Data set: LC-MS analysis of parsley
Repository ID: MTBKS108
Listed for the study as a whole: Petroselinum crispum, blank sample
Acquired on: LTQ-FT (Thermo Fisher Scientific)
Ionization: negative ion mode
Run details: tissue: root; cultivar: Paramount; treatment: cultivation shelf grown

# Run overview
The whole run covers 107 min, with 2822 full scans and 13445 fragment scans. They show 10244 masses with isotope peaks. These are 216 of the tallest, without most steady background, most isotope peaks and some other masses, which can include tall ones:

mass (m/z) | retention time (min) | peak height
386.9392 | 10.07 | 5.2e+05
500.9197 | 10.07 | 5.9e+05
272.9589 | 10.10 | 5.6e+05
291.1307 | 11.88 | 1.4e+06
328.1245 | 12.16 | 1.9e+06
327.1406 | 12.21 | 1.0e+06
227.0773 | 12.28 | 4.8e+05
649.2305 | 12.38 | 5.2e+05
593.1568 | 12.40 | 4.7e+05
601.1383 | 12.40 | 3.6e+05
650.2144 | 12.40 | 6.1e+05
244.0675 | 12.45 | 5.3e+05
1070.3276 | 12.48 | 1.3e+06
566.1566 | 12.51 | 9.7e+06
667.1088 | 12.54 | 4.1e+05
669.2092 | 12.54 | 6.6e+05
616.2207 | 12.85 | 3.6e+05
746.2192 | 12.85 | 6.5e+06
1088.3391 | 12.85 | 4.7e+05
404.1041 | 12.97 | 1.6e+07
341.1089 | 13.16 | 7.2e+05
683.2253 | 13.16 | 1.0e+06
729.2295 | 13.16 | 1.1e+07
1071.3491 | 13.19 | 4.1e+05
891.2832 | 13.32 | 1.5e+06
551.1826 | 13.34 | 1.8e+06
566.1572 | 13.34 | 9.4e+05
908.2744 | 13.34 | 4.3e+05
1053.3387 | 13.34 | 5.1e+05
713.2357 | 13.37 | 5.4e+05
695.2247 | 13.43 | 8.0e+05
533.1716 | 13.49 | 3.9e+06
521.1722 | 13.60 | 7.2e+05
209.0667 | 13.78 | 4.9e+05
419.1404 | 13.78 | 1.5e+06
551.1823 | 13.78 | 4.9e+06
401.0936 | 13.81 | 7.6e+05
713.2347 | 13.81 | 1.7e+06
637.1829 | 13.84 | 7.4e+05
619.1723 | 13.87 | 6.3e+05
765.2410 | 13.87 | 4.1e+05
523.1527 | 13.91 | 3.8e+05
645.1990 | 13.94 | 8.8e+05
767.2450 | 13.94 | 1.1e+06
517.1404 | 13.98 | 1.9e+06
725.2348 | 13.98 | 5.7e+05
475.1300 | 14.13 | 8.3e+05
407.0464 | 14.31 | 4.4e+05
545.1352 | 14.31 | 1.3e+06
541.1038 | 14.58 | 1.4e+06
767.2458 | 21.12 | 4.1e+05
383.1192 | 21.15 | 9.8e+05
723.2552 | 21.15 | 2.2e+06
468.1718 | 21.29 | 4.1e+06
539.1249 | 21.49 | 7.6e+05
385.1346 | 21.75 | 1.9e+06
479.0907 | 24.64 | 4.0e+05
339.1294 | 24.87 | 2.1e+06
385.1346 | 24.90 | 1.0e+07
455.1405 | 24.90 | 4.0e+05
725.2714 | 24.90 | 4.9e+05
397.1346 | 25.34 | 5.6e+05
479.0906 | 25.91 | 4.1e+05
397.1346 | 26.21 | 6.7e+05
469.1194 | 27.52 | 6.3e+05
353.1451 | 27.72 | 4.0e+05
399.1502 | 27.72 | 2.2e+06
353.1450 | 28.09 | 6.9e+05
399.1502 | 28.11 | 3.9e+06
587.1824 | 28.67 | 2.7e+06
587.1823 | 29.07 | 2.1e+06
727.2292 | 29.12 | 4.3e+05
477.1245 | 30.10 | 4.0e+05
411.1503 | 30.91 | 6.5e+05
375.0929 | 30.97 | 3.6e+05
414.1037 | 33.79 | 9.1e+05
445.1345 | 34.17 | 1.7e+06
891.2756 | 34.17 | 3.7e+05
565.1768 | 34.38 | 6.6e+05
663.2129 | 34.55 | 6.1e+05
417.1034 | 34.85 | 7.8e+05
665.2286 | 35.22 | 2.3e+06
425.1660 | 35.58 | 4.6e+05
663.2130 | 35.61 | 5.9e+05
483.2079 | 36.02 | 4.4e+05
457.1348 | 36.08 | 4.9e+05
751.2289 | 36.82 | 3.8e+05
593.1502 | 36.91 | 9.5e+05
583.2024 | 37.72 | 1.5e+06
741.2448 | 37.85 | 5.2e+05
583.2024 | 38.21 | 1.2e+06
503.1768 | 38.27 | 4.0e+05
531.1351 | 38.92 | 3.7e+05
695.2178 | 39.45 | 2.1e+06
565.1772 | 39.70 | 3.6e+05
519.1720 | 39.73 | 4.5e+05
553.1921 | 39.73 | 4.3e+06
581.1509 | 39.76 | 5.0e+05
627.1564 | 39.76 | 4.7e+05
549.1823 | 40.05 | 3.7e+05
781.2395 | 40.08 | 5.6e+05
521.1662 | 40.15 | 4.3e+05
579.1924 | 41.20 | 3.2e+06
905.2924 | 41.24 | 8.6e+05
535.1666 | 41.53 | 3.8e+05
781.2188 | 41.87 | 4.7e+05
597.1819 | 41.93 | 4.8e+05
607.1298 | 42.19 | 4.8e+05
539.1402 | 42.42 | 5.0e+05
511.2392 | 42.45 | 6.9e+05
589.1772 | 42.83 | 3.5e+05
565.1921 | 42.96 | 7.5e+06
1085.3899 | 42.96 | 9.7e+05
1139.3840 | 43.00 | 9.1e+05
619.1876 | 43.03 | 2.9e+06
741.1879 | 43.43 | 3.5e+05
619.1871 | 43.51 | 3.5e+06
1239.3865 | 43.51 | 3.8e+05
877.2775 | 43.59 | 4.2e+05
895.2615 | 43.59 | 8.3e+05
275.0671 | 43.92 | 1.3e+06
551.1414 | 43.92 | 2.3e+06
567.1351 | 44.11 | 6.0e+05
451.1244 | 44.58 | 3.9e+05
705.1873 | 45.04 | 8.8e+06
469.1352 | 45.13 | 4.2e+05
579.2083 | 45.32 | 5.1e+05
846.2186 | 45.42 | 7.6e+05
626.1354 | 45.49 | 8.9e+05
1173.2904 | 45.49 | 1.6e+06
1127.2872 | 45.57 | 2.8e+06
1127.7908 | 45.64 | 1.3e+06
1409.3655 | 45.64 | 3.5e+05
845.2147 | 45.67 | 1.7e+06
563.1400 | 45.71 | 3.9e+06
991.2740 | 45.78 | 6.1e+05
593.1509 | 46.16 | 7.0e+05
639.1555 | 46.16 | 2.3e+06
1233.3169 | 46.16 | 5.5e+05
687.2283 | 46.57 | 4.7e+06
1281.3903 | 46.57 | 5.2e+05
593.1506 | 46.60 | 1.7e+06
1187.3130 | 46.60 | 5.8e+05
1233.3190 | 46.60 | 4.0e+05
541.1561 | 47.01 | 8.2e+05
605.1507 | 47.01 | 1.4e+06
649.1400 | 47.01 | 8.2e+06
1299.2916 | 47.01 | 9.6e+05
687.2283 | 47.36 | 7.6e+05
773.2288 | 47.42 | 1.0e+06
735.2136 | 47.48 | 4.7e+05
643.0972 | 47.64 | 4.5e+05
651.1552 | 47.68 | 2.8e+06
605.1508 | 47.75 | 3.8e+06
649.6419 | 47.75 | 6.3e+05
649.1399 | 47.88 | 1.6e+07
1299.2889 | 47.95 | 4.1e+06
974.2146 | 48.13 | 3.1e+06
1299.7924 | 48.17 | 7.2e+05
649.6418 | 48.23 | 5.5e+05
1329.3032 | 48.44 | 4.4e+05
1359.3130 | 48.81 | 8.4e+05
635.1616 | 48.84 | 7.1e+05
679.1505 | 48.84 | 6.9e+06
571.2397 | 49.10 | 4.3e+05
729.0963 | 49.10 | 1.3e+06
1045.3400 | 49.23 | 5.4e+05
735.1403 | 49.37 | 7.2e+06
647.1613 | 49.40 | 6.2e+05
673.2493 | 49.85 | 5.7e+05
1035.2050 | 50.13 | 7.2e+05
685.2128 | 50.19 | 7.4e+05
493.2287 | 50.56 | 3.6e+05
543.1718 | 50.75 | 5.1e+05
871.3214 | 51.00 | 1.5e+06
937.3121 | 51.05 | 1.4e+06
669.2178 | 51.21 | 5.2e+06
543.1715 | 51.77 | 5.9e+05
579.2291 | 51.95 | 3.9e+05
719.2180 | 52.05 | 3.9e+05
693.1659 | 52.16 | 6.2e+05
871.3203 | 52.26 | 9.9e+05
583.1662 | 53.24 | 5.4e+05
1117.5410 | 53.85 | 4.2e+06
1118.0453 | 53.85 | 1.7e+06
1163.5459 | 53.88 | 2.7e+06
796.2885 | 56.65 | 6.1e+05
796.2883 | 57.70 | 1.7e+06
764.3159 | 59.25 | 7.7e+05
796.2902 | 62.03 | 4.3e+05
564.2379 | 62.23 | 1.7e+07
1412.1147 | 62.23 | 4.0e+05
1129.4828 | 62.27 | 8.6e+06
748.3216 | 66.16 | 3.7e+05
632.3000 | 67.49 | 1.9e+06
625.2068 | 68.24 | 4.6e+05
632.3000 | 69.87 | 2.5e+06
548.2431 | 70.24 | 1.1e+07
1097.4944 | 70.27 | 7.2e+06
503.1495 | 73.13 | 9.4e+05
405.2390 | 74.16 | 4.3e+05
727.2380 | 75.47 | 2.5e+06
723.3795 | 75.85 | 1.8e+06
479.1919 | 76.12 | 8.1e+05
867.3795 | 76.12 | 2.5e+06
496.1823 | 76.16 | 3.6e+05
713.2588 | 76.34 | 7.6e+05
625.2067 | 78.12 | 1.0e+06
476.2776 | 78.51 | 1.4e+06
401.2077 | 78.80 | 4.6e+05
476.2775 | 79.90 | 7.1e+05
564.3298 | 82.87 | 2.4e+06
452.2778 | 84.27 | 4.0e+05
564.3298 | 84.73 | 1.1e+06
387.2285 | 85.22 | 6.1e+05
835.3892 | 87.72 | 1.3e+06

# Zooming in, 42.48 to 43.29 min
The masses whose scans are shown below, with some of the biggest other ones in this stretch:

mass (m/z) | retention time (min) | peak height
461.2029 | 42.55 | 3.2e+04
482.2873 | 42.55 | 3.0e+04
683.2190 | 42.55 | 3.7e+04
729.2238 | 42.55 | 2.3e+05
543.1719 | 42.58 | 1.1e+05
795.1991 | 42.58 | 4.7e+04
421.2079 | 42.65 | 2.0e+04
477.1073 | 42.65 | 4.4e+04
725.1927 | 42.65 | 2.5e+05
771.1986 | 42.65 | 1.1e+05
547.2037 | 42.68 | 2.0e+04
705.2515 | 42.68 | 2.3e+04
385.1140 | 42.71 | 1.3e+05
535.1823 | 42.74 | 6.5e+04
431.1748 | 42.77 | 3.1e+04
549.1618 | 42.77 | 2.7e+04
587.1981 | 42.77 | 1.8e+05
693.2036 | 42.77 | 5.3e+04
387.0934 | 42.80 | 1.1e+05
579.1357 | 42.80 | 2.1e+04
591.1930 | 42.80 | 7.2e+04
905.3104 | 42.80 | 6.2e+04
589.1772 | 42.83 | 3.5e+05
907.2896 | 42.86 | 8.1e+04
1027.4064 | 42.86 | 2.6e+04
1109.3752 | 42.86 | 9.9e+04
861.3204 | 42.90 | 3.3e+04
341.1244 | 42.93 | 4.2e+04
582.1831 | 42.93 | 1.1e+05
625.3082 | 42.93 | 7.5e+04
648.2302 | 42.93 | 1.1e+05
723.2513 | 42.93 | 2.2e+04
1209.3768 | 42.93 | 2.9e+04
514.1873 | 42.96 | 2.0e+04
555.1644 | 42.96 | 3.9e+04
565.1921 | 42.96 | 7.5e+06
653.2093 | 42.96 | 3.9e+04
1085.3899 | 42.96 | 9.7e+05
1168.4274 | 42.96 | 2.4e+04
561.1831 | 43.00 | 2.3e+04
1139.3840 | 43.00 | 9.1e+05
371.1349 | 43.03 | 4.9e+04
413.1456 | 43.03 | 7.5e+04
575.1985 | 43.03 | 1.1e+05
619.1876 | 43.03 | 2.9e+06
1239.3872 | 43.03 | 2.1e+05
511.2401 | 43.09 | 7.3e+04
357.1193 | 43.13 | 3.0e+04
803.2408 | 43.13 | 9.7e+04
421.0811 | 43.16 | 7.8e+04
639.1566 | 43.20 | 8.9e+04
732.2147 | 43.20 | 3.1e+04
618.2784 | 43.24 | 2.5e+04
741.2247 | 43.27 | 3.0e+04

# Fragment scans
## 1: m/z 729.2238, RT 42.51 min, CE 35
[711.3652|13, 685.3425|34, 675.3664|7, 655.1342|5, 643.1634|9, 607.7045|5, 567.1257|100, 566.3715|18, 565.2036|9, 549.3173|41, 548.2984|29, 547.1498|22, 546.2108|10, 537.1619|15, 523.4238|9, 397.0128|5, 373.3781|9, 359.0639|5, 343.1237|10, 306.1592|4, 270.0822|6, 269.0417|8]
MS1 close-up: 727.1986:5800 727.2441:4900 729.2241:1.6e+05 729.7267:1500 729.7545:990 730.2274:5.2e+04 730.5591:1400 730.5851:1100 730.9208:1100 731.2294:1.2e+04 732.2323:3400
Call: Ion formula probably C32H41O19-. This scan alone may not settle the call.

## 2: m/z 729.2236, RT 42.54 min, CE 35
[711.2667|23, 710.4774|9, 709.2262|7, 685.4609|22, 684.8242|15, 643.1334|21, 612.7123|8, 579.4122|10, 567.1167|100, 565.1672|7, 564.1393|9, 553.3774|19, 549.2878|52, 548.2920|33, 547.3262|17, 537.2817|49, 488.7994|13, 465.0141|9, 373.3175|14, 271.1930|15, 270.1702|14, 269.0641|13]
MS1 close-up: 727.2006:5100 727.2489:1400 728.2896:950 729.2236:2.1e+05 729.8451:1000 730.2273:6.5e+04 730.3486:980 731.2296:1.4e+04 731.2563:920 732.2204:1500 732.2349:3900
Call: Ion formula probably C32H41O19-. This scan alone may not settle the call. Some main peaks are unassigned, so the spectrum may be mixed.

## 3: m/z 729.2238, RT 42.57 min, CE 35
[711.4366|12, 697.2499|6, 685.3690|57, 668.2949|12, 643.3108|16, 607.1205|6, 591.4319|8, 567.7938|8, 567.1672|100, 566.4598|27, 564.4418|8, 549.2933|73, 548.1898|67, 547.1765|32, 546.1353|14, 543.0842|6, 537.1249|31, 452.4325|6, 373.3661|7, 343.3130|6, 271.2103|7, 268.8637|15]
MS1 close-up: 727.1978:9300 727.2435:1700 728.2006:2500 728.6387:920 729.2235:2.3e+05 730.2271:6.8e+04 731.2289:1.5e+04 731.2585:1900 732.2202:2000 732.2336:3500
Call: Ion formula probably C32H41O19-. Some main peaks are unassigned, so the spectrum may be mixed.

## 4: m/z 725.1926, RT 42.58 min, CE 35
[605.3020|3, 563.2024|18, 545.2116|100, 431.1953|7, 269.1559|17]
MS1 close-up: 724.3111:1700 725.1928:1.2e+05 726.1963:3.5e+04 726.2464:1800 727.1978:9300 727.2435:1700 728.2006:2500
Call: Ion formula probably C32H37O19-. Another ion of the same compound would help confirm this. Some main peaks are unassigned, so the spectrum may be mixed.

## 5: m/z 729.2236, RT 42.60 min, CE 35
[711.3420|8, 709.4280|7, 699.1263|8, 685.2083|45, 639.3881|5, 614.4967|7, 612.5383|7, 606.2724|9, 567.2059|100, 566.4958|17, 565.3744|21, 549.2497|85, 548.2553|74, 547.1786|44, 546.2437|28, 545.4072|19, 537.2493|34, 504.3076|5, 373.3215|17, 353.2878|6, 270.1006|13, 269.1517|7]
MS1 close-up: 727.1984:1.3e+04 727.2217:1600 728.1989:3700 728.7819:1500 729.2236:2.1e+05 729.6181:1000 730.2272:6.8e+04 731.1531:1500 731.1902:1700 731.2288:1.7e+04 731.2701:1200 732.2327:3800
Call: Ion formula probably C32H41O19-. This scan alone may not settle the call. Some main peaks are unassigned, so the spectrum may be mixed.

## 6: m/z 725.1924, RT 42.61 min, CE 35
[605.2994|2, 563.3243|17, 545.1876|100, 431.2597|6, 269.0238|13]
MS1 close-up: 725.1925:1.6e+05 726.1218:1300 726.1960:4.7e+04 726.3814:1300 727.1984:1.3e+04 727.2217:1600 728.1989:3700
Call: Ion formula probably C32H37O19-. Confidence 0.64.
Peak assignments:
- 545.1876: C24H33O14-

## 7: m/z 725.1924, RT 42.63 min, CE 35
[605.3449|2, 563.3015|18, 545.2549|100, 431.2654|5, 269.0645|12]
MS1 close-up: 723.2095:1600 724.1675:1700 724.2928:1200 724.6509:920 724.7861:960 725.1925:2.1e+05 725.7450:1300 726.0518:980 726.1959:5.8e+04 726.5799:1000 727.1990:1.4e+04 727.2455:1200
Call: Ion formula probably C32H37O19-. Another ion of the same compound would help confirm this. Some main peaks are unassigned, so the spectrum may be mixed.

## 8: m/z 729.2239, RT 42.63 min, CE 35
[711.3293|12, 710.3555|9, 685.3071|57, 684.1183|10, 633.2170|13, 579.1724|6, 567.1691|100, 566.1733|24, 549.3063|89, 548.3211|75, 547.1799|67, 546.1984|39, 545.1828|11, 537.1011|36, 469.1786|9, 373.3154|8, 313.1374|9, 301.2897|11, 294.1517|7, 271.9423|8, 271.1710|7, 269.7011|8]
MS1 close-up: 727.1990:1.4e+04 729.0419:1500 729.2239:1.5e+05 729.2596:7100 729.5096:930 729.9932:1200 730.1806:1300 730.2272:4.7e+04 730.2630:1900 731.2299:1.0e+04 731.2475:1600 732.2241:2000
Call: Ion formula probably C32H41O19-. Some main peaks are unassigned, so the spectrum may be mixed.

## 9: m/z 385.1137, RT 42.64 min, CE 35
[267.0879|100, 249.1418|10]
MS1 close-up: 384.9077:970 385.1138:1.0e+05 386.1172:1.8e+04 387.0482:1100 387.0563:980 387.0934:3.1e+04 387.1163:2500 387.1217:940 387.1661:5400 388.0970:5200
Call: Ion formula probably C17H21O10-. This scan alone may not settle the call. Confidence 0.86.
Peak assignments:
- 267.0879: C13H15O6-

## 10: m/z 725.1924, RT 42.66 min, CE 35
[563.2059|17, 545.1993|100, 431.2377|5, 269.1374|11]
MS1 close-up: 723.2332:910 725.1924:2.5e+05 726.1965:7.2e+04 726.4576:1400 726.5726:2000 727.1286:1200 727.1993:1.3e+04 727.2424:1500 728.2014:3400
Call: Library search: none. Tentative formulas, best first: C26H38N4O18P- 0.11.

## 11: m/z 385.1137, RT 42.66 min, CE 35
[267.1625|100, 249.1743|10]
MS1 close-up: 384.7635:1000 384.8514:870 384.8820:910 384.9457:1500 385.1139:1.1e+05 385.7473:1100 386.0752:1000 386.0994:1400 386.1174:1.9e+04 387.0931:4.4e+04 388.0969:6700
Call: Ion formula probably C17H21O10-. This scan alone may not settle the call. Some main peaks are unassigned, so the spectrum may be mixed.

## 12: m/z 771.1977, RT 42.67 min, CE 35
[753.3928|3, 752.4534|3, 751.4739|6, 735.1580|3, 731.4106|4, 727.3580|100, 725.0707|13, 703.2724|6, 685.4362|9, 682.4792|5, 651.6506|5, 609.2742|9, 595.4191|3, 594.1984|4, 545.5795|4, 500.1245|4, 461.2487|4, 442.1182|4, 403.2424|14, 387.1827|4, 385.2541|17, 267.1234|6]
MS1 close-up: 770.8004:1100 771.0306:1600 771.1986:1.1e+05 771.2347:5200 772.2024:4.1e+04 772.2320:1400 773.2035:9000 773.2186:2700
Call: Ion formula probably C33H39O21-. Some main peaks are unassigned, so the spectrum may be mixed.

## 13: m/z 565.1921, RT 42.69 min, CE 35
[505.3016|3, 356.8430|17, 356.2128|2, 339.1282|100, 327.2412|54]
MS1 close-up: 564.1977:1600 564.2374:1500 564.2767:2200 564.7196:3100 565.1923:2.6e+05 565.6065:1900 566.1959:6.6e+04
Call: Ion formula probably C27H33O13-. Confidence 0.65.
Peak assignments:
- 339.1282: C13H23O10-

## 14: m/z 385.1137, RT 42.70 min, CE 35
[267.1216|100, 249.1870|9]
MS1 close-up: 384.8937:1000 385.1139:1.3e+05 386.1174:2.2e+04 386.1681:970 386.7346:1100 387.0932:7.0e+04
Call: Ion formula probably C17H21O10-. This scan alone may not settle the call.

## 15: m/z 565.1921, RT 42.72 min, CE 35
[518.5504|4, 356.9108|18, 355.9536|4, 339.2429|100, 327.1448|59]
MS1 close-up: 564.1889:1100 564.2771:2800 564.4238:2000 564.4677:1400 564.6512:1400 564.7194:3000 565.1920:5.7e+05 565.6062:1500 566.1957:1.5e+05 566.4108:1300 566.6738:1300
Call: Ion formula probably C27H33O13-. This scan alone may not settle the call. Some main peaks are unassigned, so the spectrum may be mixed.

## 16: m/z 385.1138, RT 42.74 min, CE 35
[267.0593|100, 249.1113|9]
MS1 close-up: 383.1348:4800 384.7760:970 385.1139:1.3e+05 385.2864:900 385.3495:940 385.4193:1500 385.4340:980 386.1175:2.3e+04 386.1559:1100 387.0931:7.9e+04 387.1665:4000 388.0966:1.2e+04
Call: Ion formula probably C17H21O10-. This scan alone may not settle the call. Some main peaks are unassigned, so the spectrum may be mixed.

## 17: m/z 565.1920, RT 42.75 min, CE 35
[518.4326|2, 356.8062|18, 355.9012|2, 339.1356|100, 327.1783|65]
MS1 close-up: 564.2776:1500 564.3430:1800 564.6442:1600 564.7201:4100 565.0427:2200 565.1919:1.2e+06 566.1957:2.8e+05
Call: Ion formula probably C27H33O13-. This scan alone may not settle the call. Some main peaks are unassigned, so the spectrum may be mixed.

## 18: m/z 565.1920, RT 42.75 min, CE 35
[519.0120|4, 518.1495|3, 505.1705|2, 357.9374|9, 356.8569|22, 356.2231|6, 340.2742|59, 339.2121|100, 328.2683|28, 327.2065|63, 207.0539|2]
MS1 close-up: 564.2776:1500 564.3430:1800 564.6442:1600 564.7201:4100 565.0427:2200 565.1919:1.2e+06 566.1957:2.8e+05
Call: Ion formula probably C27H33O13-. This scan alone may not settle the call. Some main peaks are unassigned, so the spectrum may be mixed.

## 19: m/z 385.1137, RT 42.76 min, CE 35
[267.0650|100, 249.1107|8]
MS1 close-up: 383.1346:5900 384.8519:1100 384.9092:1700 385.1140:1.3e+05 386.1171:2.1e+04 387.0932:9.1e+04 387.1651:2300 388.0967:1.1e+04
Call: Ion formula probably C17H21O10-. This scan alone may not settle the call.

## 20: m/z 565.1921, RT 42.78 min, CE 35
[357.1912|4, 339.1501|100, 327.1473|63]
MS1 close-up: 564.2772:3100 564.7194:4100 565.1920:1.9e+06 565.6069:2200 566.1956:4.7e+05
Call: Ion formula probably C27H33O13-. This scan alone may not settle the call.

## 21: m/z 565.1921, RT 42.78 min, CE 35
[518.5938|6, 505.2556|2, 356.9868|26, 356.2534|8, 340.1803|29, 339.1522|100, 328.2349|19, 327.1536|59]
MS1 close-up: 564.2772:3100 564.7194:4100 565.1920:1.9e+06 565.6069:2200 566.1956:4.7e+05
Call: Ion formula probably C27H33O13-. This scan alone may not settle the call.

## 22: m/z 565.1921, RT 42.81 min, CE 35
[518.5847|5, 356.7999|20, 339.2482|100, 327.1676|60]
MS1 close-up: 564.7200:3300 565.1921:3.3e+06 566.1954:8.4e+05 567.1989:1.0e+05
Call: Ion formula probably C27H33O13-. This scan alone may not settle the call. Some main peaks are unassigned, so the spectrum may be mixed.

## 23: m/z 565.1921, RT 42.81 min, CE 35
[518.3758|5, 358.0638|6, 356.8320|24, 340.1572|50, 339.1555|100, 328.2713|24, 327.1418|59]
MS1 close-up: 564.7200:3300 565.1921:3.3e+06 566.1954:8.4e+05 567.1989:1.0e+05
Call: Ion formula probably C27H33O13-. This scan alone may not settle the call. Some main peaks are unassigned, so the spectrum may be mixed.

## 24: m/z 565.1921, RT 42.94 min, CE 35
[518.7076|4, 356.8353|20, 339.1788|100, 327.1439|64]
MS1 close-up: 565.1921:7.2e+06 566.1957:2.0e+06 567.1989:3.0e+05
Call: Ion formula probably C27H33O13-. This scan alone may not settle the call.

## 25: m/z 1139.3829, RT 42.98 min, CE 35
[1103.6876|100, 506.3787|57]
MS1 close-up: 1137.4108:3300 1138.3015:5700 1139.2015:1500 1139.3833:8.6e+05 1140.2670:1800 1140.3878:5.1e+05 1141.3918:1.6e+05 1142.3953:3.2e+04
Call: Ion formula probably C52H67O28-. This scan alone may not settle the call. Some main peaks are unassigned, so the spectrum may be mixed.

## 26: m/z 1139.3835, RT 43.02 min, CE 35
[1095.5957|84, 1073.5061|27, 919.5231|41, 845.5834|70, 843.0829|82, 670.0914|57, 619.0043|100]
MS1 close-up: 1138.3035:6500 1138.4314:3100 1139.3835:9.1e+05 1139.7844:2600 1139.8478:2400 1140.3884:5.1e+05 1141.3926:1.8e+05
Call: Ion formula probably C52H67O28-. This scan alone may not settle the call. Some main peaks are unassigned, so the spectrum may be mixed.

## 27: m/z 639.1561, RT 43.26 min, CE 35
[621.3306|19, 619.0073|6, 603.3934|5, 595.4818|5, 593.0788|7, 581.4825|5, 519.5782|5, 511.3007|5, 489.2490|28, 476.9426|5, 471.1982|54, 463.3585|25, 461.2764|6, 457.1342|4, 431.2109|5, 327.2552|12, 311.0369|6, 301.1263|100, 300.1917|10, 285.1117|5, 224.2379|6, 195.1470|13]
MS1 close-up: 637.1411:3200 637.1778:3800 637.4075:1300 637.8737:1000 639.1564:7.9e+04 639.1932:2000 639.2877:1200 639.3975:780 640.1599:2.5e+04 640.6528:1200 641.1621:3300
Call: Ion formula probably C28H31O17-. This scan alone may not settle the call.

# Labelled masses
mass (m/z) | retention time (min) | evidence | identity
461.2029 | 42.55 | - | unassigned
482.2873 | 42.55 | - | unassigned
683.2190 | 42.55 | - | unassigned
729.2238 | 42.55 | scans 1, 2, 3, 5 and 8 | tentatively C32H41O19-
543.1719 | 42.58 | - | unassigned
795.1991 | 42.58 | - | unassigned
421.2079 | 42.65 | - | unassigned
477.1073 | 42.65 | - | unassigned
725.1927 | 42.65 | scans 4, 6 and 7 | tentatively C32H37O19- (the spectrum may be mixed)
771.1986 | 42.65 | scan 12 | tentatively C33H39O21- (the spectrum may be mixed)
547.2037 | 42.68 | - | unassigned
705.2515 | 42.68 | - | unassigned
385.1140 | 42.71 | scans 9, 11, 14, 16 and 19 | tentatively C17H21O10-
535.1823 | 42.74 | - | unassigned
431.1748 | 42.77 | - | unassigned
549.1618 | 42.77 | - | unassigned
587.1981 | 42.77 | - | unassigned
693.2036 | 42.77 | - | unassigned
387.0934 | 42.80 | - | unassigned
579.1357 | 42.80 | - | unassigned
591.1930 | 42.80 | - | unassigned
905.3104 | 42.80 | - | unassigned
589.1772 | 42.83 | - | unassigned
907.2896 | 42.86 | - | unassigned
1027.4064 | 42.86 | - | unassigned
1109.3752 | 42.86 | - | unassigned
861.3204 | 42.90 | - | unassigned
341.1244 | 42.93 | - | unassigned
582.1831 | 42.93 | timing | probably [M+NO3]- of the molecule that gives 565.1921 (tentatively C26H32O11)
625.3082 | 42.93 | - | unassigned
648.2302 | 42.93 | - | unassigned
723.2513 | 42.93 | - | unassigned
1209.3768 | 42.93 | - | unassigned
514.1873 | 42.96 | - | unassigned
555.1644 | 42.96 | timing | probably [M+Cl]- of the molecule that gives 565.1921 (tentatively C26H32O11)
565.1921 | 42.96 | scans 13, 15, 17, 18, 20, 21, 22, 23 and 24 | tentatively C27H33O13-, which with 555.1644 and 582.1831 fits [M+HCOO]- of C26H32O11
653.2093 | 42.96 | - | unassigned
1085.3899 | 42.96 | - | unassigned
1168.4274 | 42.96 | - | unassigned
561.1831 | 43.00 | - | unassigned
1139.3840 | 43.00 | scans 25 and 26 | tentatively C52H67O28- (the spectrum may be mixed)
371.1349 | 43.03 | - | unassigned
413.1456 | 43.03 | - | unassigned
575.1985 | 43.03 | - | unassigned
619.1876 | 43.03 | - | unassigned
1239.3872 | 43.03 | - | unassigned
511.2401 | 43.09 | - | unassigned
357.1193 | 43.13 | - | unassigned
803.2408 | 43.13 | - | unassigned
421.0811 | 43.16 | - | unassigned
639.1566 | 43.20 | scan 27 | tentatively C28H31O17-
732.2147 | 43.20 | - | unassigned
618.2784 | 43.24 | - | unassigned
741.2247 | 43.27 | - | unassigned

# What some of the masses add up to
- At 42.96 min, 3 masses probably come from one molecule, C26H32O11: 565.1921 [M+HCOO]-, 555.1644 [M+Cl]- and 582.1831 [M+NO3]-.